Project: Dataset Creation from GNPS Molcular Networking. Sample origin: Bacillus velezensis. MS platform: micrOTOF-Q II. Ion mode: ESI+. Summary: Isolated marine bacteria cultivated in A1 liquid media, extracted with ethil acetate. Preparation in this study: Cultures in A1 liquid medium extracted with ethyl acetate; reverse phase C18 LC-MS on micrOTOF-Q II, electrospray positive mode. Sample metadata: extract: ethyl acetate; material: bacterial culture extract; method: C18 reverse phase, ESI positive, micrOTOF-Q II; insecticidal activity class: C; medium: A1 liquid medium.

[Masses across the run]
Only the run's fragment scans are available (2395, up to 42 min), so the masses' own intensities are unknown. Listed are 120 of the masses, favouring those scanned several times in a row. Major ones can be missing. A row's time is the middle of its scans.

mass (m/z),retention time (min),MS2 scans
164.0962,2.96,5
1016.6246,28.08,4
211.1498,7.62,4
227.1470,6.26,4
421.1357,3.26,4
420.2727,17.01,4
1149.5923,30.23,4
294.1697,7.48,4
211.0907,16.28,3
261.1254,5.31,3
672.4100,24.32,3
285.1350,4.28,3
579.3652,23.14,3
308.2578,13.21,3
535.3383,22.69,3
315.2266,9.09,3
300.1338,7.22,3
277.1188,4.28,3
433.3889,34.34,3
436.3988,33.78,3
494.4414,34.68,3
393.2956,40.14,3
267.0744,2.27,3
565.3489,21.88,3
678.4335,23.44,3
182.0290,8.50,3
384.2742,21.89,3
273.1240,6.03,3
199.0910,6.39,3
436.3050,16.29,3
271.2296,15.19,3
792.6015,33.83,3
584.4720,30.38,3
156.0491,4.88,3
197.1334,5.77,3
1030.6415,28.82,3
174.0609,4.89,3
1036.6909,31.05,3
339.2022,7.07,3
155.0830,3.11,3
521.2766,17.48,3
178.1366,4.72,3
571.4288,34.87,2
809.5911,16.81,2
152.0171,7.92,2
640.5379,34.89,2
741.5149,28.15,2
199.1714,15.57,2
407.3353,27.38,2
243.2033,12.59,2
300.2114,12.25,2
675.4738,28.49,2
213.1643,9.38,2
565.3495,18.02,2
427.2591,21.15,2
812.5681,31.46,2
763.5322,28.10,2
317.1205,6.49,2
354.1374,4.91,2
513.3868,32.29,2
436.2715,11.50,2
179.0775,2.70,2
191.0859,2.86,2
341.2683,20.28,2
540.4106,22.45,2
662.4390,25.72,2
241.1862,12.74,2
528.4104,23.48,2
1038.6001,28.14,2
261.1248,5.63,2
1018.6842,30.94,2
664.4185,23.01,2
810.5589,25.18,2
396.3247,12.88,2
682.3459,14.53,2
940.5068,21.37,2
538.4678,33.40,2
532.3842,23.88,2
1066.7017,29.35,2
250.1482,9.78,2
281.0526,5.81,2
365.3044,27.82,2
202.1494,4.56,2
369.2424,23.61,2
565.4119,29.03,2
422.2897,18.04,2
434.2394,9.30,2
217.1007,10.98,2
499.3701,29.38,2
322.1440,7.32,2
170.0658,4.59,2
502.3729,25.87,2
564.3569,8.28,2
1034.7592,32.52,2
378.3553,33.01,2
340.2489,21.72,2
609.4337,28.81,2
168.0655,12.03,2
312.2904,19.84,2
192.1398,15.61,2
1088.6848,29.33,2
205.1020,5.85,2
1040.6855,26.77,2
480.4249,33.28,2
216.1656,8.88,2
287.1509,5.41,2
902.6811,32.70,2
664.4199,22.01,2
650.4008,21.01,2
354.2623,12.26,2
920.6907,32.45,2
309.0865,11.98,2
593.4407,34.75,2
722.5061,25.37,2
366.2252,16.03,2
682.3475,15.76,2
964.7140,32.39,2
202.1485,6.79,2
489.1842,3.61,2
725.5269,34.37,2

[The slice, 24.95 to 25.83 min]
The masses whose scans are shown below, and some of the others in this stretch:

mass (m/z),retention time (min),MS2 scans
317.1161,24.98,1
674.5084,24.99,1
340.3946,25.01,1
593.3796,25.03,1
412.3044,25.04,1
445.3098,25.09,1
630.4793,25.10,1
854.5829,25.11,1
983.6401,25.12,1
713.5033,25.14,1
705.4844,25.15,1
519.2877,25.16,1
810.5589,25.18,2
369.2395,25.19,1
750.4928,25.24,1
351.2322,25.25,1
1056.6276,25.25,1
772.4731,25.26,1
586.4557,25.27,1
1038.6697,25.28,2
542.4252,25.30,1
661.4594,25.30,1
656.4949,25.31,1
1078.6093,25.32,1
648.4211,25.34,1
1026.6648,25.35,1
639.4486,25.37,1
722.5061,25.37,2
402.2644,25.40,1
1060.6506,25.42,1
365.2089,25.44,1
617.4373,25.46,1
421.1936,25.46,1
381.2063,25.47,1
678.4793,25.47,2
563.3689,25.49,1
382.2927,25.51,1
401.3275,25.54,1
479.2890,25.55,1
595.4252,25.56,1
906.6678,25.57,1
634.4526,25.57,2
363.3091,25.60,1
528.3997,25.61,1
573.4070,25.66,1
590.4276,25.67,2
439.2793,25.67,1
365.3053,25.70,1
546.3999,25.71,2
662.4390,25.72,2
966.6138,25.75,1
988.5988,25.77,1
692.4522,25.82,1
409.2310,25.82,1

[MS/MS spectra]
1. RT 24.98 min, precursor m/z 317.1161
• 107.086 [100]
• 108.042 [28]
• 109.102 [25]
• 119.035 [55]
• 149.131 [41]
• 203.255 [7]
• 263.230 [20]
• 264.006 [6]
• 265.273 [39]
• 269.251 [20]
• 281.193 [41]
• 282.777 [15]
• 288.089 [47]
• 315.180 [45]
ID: Tentative formulas, best first: C16H18ClN4O+, score 0.22. Low-mass fragments fit 109.102 C8H13+, 107.086 C8H11+.

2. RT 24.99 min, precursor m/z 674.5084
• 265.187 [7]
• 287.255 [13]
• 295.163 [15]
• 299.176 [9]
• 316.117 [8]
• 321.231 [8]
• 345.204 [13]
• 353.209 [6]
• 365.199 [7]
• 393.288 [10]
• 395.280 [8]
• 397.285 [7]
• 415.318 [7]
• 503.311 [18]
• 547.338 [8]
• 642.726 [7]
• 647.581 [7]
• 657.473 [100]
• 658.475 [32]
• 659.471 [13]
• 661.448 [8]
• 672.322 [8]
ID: Tentative formulas, best first: C37H73NO7P+, score 0.10. Mass differences fit NH3 to 657.473.

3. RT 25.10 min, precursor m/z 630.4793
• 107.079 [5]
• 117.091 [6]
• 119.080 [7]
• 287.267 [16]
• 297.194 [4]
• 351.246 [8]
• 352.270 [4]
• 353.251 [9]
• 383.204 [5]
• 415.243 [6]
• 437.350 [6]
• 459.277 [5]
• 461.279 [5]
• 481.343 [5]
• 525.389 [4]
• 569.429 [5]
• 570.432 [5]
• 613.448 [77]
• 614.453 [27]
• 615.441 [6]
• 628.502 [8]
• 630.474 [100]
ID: Ion formula probably C31H68NO11+. This scan alone may not settle the call.
Ranked candidates for C31H64O11 [M+NH4]+:
32% CCCCCCCCCCCOCCOCCOCCOCCOCCOCCOCCOCCOCCOCCO
68% other
Annotated peaks:
630.474 precursor
613.448 C31H65O11+ (NH3 lost)
569.429 C29H61O10+ (C2H7NO lost)
459.277 C20H43O11+ (C11H25N lost)
437.350 C23H49O7+ (C8H19NO4 lost)
353.251 C17H37O7+
352.270 C17H38NO6+
117.091 C6H13O2+

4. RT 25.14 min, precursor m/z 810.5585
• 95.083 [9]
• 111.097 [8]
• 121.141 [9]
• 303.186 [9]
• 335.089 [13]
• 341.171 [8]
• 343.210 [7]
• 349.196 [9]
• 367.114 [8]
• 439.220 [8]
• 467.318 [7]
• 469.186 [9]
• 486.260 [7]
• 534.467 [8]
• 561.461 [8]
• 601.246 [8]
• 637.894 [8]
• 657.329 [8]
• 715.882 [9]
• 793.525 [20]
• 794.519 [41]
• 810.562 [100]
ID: Ion formula probably C41H80NO14+. This scan alone may not settle the call.
Annotated peaks:
810.562 precursor
794.519 C40H76NO14+ (CH4 lost)
793.525 C41H77O14+ (NH3 lost)
534.467 C30H64NO6+
469.186 C19H33O13+
467.318 C23H47O9+
343.210 C18H31O6+
341.171 C21H25O4+
335.089 C20H15O5+

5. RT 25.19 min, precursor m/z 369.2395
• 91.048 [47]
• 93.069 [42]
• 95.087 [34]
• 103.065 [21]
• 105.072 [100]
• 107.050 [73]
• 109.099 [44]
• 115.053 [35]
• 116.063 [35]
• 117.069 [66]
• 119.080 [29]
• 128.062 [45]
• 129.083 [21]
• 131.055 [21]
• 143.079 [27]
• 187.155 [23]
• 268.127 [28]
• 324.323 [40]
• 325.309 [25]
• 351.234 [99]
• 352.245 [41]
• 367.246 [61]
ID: Low-mass fragments fit 119.080 C4H11N2O2+.

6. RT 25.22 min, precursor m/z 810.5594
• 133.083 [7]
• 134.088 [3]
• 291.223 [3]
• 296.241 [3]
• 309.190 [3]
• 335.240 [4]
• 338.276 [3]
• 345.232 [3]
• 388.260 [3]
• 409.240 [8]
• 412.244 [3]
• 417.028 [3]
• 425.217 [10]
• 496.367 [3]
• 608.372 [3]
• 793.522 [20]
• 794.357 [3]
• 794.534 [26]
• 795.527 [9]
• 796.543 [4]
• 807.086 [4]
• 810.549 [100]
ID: Ion formula probably C41H80NO14+. This scan alone may not settle the call.
Annotated peaks:
810.549 precursor
796.543 C40H78NO14+ (CH2 lost)
793.522 C41H77O14+ (NH3 lost)
425.217 C22H33O8+
388.260 C27H34NO+
335.240 C17H35O6+
309.190 C14H29O7+

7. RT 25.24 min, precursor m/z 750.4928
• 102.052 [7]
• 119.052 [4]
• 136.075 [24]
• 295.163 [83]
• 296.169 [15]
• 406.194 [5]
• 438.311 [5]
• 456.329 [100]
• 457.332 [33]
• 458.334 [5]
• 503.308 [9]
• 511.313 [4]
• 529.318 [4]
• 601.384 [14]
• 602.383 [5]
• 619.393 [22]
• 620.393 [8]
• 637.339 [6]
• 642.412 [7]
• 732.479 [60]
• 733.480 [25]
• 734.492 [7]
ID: Tentative formulas, best first: C45H68NO8+, score 0.74. The first would be C45H67NO8 as [M+H]+. Assuming C45H68NO8+: assigned ions: 732.479 C45H66NO7+, 620.393 C38H54NO6+, 619.393 C39H55O6+, 602.383 C38H52NO5+, 601.384 C39H53O5+, 529.318 C31H45O7+, 503.308 C33H43O4+, 438.311 C32H40N+, 136.075 C8H10NO+. Mass differences fit H2O to 732.479.

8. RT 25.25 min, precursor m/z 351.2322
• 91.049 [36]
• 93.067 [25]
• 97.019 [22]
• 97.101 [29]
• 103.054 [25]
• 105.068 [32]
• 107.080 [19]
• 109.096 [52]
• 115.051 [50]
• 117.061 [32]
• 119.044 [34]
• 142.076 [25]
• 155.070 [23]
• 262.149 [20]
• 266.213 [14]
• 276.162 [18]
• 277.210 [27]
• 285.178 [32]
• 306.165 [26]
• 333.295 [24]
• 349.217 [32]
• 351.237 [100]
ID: Low-mass fragments fit 107.080 C3H11N2O2+, 97.101 C7H13+.

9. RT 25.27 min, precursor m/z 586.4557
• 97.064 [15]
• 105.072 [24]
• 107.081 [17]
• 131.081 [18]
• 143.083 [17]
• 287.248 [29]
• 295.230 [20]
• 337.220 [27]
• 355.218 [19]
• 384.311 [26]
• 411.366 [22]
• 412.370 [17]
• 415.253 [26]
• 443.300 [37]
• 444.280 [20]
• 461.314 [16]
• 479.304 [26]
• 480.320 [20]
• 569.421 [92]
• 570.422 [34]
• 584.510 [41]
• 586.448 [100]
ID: Ion formula probably C29H64NO10+. This scan alone may not settle the call.

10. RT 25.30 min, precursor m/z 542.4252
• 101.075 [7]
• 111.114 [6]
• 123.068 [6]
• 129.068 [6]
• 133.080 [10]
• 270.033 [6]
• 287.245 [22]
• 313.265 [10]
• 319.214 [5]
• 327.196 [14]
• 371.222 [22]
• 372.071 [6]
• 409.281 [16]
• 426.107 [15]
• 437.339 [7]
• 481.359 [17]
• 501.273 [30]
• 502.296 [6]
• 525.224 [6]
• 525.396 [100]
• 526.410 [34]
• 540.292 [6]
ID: Ion formula probably C27H60NO9+. This scan alone may not settle the call.
Annotated peaks:
525.396 C27H57O9+ (NH3 lost)
371.222 C16H35O9+ (C11H25N lost)
327.196 C14H31O8+
129.068 C10H9+

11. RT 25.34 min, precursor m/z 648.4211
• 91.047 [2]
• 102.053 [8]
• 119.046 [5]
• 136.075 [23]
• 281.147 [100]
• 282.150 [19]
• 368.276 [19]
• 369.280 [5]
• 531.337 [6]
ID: Tentative formulas, best first: C35H58N3O8+, score 0.24. Low-mass fragments fit 102.053 C4H8NO2+.

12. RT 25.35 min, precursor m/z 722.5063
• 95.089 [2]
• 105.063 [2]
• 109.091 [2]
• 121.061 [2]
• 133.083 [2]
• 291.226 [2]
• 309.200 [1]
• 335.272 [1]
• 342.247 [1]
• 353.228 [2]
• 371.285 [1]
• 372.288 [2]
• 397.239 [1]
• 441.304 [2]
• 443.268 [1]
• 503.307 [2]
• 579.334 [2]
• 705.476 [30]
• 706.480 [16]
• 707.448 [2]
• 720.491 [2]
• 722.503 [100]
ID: C37H72NO12+; most likely C37H68O12 as [M+NH4]+. No structure assigned. This scan alone may not settle the call.
Ranked candidates for C37H68O12 [M+NH4]+:
35% CCCCCCCCCc1ccc(OCCOCCOCCOCCOCCOCCOCCOCCOCCOCCOCCO)cc1
4% CCCCCCC(C)(C)c1ccc(OCCOCCOCCOCCOCCOCCOCCOCCOCCOCCOCCO)cc1
3% CCC(C)CCC(CC)c1ccc(OCCOCCOCCOCCOCCOCCOCCOCCOCCOCCOCCO)cc1
58% other
Annotated peaks:
722.503 precursor
705.476 C37H69O12+ (NH3 lost)
579.334 C28H51O12+ (C9H21N lost)
503.307 C22H47O12+
441.304 C21H45O9+
372.288 C24H38NO2+
335.272 C25H35+

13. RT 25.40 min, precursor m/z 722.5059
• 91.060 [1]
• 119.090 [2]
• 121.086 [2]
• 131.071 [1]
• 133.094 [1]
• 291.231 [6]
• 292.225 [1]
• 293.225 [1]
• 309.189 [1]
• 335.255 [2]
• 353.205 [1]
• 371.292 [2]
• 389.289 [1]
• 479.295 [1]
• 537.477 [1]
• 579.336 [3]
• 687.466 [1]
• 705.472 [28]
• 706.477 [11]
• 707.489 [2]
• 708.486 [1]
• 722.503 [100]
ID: Ion formula probably C37H72NO12+.
Annotated peaks:
722.503 precursor
705.472 C37H69O12+ (NH3 lost)
579.336 C28H51O12+ (C9H21N lost)
371.292 C25H39O2+
335.255 C21H35O3+
309.189 C14H29O7+
291.231 C19H31O2+
121.086 C5H13O3+

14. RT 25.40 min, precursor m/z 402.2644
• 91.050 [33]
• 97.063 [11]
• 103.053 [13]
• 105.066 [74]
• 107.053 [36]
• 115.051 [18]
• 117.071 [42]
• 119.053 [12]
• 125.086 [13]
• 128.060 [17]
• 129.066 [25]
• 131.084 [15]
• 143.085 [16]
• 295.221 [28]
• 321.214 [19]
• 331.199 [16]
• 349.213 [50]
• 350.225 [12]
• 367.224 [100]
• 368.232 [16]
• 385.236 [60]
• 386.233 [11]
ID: C24H36NO4+; most likely C24H32O4 as [M+NH4]+. No structure assigned.
Annotated peaks:
386.233 C23H32NO4+ (CH4 lost)
385.236 C24H33O4+ (NH3 lost)
367.224 C24H31O3+ (H2O + NH3 lost)
349.213 C24H29O2+ (2 H2O + NH3 lost)
143.085 C11H11+
131.084 C10H11+
117.071 C9H9+
103.053 C8H7+
97.063 C6H9O+

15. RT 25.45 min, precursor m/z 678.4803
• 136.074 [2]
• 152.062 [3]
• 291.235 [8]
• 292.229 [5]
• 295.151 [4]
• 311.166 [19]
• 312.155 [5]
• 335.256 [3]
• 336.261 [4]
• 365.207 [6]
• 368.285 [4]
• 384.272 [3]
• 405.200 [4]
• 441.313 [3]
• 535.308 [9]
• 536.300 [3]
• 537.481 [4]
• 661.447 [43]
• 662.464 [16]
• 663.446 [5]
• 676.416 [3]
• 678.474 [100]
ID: C35H68NO11+; most likely C35H64O11 as [M+NH4]+. No structure assigned. This scan alone may not settle the call.
Ranked candidates for C35H64O11 [M+NH4]+:
40% CCCCCCCCCc1ccc(OCCOCCOCCOCCOCCOCCOCCOCCOCCOCCO)cc1
4% CC(C)CCCCCCc1ccc(OCCOCCOCCOCCOCCOCCOCCOCCOCCOCCO)cc1
3% CCCCCCCCCc1ccccc1OCCOCCOCCOCCOCCOCCOCCOCCOCCOCCO
3% CC(C)C(C)CC(C)(C)c1ccc(OCCOCCOCCOCCOCCOCCOCCOCCOCCOCCO)cc1
3% CCCCCCC(C)(C)c1ccc(OCCOCCOCCOCCOCCOCCOCCOCCOCCOCCO)cc1
47% other
Annotated peaks:
678.474 precursor
661.447 C35H65O11+ (NH3 lost)
537.481 C34H65O4+ (CH3NO7 lost)
536.300 C25H46NO11+ (C10H22 lost)
535.308 C26H47O11+ (C9H21N lost)
384.272 C21H38NO5+
365.207 C24H29O3+
335.256 C21H35O3+
311.166 C13H27O8+
295.151 C16H23O5+
292.229 C18H30NO2+

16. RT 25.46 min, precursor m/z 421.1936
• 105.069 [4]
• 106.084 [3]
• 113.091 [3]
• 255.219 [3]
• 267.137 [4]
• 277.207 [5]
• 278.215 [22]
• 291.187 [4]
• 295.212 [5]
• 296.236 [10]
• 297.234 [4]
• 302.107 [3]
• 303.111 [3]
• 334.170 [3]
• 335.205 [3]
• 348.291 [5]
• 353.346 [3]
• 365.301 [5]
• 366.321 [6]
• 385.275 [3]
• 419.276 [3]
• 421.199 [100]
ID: Low-mass fragments fit 106.084 C4H12NO2+.

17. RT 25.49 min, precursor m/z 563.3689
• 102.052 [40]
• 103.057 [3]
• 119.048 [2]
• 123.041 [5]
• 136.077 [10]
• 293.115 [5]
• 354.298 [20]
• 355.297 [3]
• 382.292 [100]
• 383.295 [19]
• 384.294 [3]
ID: Ion formula probably C31H51N2O7+.
Ranked candidates for C31H50N2O7 [M+H]+:
10% CCC(C)CCCCCCCCCCCCC(=O)NC(CCC(=O)O)C(=O)NC(Cc1ccc(O)cc1)C(=O)O (in silico)
5% CCCCCCCCCCCCCCCCC(=O)NC(CCC(=O)O)C(=O)NC(Cc1ccc(O)cc1)C(=O)O (in silico)
85% other
Annotated peaks:
382.292 C22H40NO4+ (C9H11NO3 lost)
354.298 C21H40NO3+
293.115 C19H17O3+
123.041 C2H7N2O4+

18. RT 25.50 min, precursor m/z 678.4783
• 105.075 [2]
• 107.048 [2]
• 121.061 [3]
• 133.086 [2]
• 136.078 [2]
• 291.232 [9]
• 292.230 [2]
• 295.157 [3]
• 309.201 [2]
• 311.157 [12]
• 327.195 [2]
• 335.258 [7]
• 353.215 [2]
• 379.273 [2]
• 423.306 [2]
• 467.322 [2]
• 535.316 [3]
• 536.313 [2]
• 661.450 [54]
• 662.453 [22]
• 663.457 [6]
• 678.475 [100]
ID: Ion formula probably C35H68NO11+. This scan alone may not settle the call.
Annotated peaks:
678.475 precursor
661.450 C35H65O11+ (NH3 lost)
335.258 C21H35O3+
291.232 C19H31O2+
133.086 C6H13O3+
107.048 C7H7O+

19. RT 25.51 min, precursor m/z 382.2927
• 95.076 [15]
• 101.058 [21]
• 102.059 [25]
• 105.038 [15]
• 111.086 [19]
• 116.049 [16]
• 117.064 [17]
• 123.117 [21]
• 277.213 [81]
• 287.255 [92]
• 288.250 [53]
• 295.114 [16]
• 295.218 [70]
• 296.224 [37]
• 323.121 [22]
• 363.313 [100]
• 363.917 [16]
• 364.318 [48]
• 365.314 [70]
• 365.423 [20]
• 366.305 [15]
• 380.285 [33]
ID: Low-mass fragments fit 123.117 C9H15+, 117.064 C4H9N2O2+.

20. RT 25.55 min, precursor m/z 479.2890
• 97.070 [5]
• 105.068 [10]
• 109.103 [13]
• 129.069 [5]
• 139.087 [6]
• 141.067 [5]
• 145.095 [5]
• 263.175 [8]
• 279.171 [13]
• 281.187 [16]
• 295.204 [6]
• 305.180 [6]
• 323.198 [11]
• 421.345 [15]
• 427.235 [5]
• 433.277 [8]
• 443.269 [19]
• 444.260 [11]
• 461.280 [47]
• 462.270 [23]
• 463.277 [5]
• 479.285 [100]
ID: Tentative formulas, best first: C26H43N2O4S+, score 0.11. Mass differences fit 2 H2O to 443.269. Low-mass fragments fit 145.095 C6H13N2O2+.

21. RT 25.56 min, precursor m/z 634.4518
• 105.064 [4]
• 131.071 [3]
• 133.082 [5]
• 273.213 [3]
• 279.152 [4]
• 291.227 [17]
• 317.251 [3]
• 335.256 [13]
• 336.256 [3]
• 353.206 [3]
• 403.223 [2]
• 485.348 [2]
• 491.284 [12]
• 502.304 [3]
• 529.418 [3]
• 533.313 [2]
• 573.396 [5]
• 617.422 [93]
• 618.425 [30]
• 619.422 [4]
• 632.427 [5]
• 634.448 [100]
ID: Tentatively Nonoxynol-9, CCCCCCCCCc1ccc(OCCOCCOCCOCCOCCOCCOCCOCCOCCO)cc1 (C33H60O10, [M+NH4]+).
Ranked candidates for C33H60O10 [M+NH4]+:
51% Nonoxynol-9, CCCCCCCCCc1ccc(OCCOCCOCCOCCOCCOCCOCCOCCOCCO)cc1
8% CCC(C)CCC(CC)c1ccc(OCCOCCOCCOCCOCCOCCOCCOCCOCCO)cc1
7% CCC(C)CC(C)(CC)c1ccc(OCCOCCOCCOCCOCCOCCOCCOCCOCCO)cc1
3% CCCCCCC(C)(C)c1ccc(OCCOCCOCCOCCOCCOCCOCCOCCOCCO)cc1
31% other
Annotated peaks:
634.448 precursor
617.422 C33H61O10+ (NH3 lost)
573.396 C31H57O9+ (C2H7NO lost)
491.284 C24H43O10+ (C9H21N lost)
335.256 C21H35O3+

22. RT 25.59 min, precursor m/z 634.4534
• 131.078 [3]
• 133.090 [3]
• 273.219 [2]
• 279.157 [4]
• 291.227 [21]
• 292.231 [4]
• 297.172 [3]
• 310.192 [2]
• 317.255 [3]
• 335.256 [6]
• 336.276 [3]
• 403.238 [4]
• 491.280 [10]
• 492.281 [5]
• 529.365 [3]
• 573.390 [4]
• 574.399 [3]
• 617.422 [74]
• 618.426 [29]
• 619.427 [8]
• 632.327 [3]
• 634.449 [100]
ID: Tentatively Nonoxynol-9, CCCCCCCCCc1ccc(OCCOCCOCCOCCOCCOCCOCCOCCOCCO)cc1 (C33H60O10, [M+NH4]+).
Ranked candidates for C33H60O10 [M+NH4]+:
51% Nonoxynol-9, CCCCCCCCCc1ccc(OCCOCCOCCOCCOCCOCCOCCOCCOCCO)cc1
8% CCC(C)CCC(CC)c1ccc(OCCOCCOCCOCCOCCOCCOCCOCCOCCO)cc1
7% CCC(C)CC(C)(CC)c1ccc(OCCOCCOCCOCCOCCOCCOCCOCCOCCO)cc1
3% CCCCCCC(C)(C)c1ccc(OCCOCCOCCOCCOCCOCCOCCOCCOCCO)cc1
31% other
Annotated peaks:
634.449 precursor
617.422 C33H61O10+ (NH3 lost)
573.390 C31H57O9+ (C2H7NO lost)
529.365 C29H53O8+ (C4H11NO2 lost)
491.280 C24H43O10+ (C9H21N lost)
336.276 C17H38NO5+
335.256 C21H35O3+
291.227 C19H31O2+
279.157 C16H23O4+

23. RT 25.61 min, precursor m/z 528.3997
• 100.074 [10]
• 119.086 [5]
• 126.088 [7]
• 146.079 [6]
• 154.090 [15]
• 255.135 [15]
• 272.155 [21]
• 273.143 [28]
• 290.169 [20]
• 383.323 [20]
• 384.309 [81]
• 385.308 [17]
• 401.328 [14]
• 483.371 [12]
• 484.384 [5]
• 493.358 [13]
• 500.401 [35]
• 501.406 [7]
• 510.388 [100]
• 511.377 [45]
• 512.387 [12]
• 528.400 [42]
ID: C28H54N3O6+; most likely C28H53N3O6 as [M+H]+. No structure assigned.
Annotated peaks:
528.400 precursor
511.377 C28H51N2O6+ (NH3 lost)
510.388 C28H52N3O5+ (H2O lost)
500.401 C27H54N3O5+ (CO lost)
493.358 C28H49N2O5+ (H2O + NH3 lost)
384.309 C22H42NO4+ (C6H12N2O2 lost)
383.323 C22H43N2O3+ (C6H11NO3 lost)
290.169 C12H24N3O5+
273.143 C12H21N2O5+
146.079 C6H12NO3+
119.086 C9H11+
100.074 C5H10NO+

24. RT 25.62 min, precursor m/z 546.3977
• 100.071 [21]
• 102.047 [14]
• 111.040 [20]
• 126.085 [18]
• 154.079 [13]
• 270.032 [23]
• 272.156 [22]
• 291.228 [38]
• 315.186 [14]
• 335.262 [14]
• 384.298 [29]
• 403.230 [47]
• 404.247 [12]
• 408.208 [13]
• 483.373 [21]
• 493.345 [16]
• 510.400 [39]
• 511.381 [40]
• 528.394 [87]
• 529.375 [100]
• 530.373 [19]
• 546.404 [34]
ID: Ion formula probably C29H56NO8+. This scan alone may not settle the call.
Annotated peaks:
529.375 C29H53O8+ (NH3 lost)
493.345 C29H49O6+ (2 H2O + NH3 lost)
403.230 C20H35O8+ (C9H21N lost)
291.228 C19H31O2+

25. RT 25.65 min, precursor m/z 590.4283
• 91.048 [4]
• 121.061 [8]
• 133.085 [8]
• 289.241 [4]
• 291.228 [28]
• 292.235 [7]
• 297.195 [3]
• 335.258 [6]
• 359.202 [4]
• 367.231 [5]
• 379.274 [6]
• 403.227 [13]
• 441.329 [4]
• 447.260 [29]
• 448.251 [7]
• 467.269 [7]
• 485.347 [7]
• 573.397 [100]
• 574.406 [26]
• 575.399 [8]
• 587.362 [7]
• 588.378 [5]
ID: Ion formula probably C31H60NO9+.
Ranked candidates for C31H56O9 [M+NH4]+:
13% CCCCCCCCCc1ccc(OCCOCCOCCOCCOCCOCCOCCOCCO)cc1
7% CCCCCCC(C)(C)c1ccc(OCCOCCOCCOCCOCCOCCOCCOCCO)cc1
80% other
Annotated peaks:
573.397 C31H57O9+ (NH3 lost)
485.347 C27H49O7+ (C4H11NO2 lost)
448.251 C21H38NO9+ (C10H22 lost)
447.260 C22H39O9+ (C9H21N lost)
441.329 C29H45O3+
403.227 C20H35O8+ (C11H25NO lost)
367.231 C17H35O8+
359.202 C18H31O7+
291.228 C19H31O2+

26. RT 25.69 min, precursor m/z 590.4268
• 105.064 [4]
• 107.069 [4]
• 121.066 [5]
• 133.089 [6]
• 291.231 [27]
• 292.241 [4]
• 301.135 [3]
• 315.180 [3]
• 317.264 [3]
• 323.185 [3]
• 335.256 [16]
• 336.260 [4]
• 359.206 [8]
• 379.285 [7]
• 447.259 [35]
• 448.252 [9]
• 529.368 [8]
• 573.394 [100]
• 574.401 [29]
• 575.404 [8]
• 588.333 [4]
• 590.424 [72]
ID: Ion formula probably C31H60NO9+.
Ranked candidates for C31H56O9 [M+NH4]+:
13% CCCCCCCCCc1ccc(OCCOCCOCCOCCOCCOCCOCCOCCO)cc1
7% CCCCCCC(C)(C)c1ccc(OCCOCCOCCOCCOCCOCCOCCOCCO)cc1
80% other
Annotated peaks:
590.424 precursor
573.394 C31H57O9+ (NH3 lost)
529.368 C29H53O8+ (C2H7NO lost)
448.252 C21H38NO9+ (C10H22 lost)
447.259 C22H39O9+ (C9H21N lost)
359.206 C18H31O7+
291.231 C19H31O2+
121.066 C8H9O+

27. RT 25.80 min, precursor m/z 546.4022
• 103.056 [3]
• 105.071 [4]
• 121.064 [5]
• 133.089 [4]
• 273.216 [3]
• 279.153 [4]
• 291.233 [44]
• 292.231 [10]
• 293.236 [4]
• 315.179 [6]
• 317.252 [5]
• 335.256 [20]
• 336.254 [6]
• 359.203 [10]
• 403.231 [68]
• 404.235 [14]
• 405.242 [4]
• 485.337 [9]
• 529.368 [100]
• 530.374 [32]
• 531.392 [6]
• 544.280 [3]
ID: C29H56NO8+; most likely C29H52O8 as [M+NH4]+. No structure assigned.
Ranked candidates for C29H52O8 [M+NH4]+:
8% CCCCCCC(C)(C)c1ccc(OCCOCCOCCOCCOCCOCCOCCO)cc1
5% CCCCCCCCCc1ccc(OCCOCCOCCOCCOCCOCCOCCO)cc1
87% other
Annotated peaks:
529.368 C29H53O8+ (NH3 lost)
403.231 C20H35O8+ (C9H21N lost)
359.203 C18H31O7+ (C11H25NO lost)
315.179 C16H27O6+
291.233 C19H31O2+
121.064 C8H9O+

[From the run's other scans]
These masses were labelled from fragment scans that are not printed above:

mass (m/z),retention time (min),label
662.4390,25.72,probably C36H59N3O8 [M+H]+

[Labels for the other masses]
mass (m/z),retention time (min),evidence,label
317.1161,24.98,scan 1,not assigned
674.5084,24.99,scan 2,not assigned
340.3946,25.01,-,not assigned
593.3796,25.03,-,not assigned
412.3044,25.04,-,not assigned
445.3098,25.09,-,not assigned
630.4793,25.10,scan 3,tentatively C31H68NO11+
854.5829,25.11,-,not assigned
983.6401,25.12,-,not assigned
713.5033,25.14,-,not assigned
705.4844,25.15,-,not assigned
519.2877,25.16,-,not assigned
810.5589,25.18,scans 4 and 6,tentatively C41H80NO14+
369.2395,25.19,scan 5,not assigned
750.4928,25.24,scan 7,not assigned
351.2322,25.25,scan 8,not assigned
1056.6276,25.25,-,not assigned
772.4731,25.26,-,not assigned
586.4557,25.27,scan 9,tentatively C29H64NO10+
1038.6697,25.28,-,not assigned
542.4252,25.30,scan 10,tentatively C27H60NO9+
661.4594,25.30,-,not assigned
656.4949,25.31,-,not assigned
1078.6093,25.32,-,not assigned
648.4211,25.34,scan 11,not assigned
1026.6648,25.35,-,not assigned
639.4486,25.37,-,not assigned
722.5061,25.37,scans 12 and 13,"probably C37H68O12 [M+NH4]+, in a PEG-type series, so probably a contaminant"
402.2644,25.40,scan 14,probably C24H32O4 [M+NH4]+
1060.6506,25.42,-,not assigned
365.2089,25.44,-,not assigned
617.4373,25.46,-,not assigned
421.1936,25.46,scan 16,not assigned
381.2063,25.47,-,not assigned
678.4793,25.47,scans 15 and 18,"probably C35H64O11 [M+NH4]+, in a PEG-type series, so probably a contaminant"
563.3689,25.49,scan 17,tentatively C31H51N2O7+
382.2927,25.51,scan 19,not assigned
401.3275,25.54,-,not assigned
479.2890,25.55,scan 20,not assigned
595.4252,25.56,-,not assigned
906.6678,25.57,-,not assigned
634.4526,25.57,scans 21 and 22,"tentatively Nonoxynol-9, C33H60O10 [M+NH4]+, usually a lab contaminant"
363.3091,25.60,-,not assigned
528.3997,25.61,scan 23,probably C28H53N3O6 [M+H]+
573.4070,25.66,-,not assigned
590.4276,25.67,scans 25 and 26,"tentatively C31H60NO9+, in a PEG-type series, so probably a contaminant"
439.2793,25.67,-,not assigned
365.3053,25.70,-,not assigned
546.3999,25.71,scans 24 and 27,"probably C29H52O8 [M+NH4]+, in a PEG-type series, so probably a contaminant"
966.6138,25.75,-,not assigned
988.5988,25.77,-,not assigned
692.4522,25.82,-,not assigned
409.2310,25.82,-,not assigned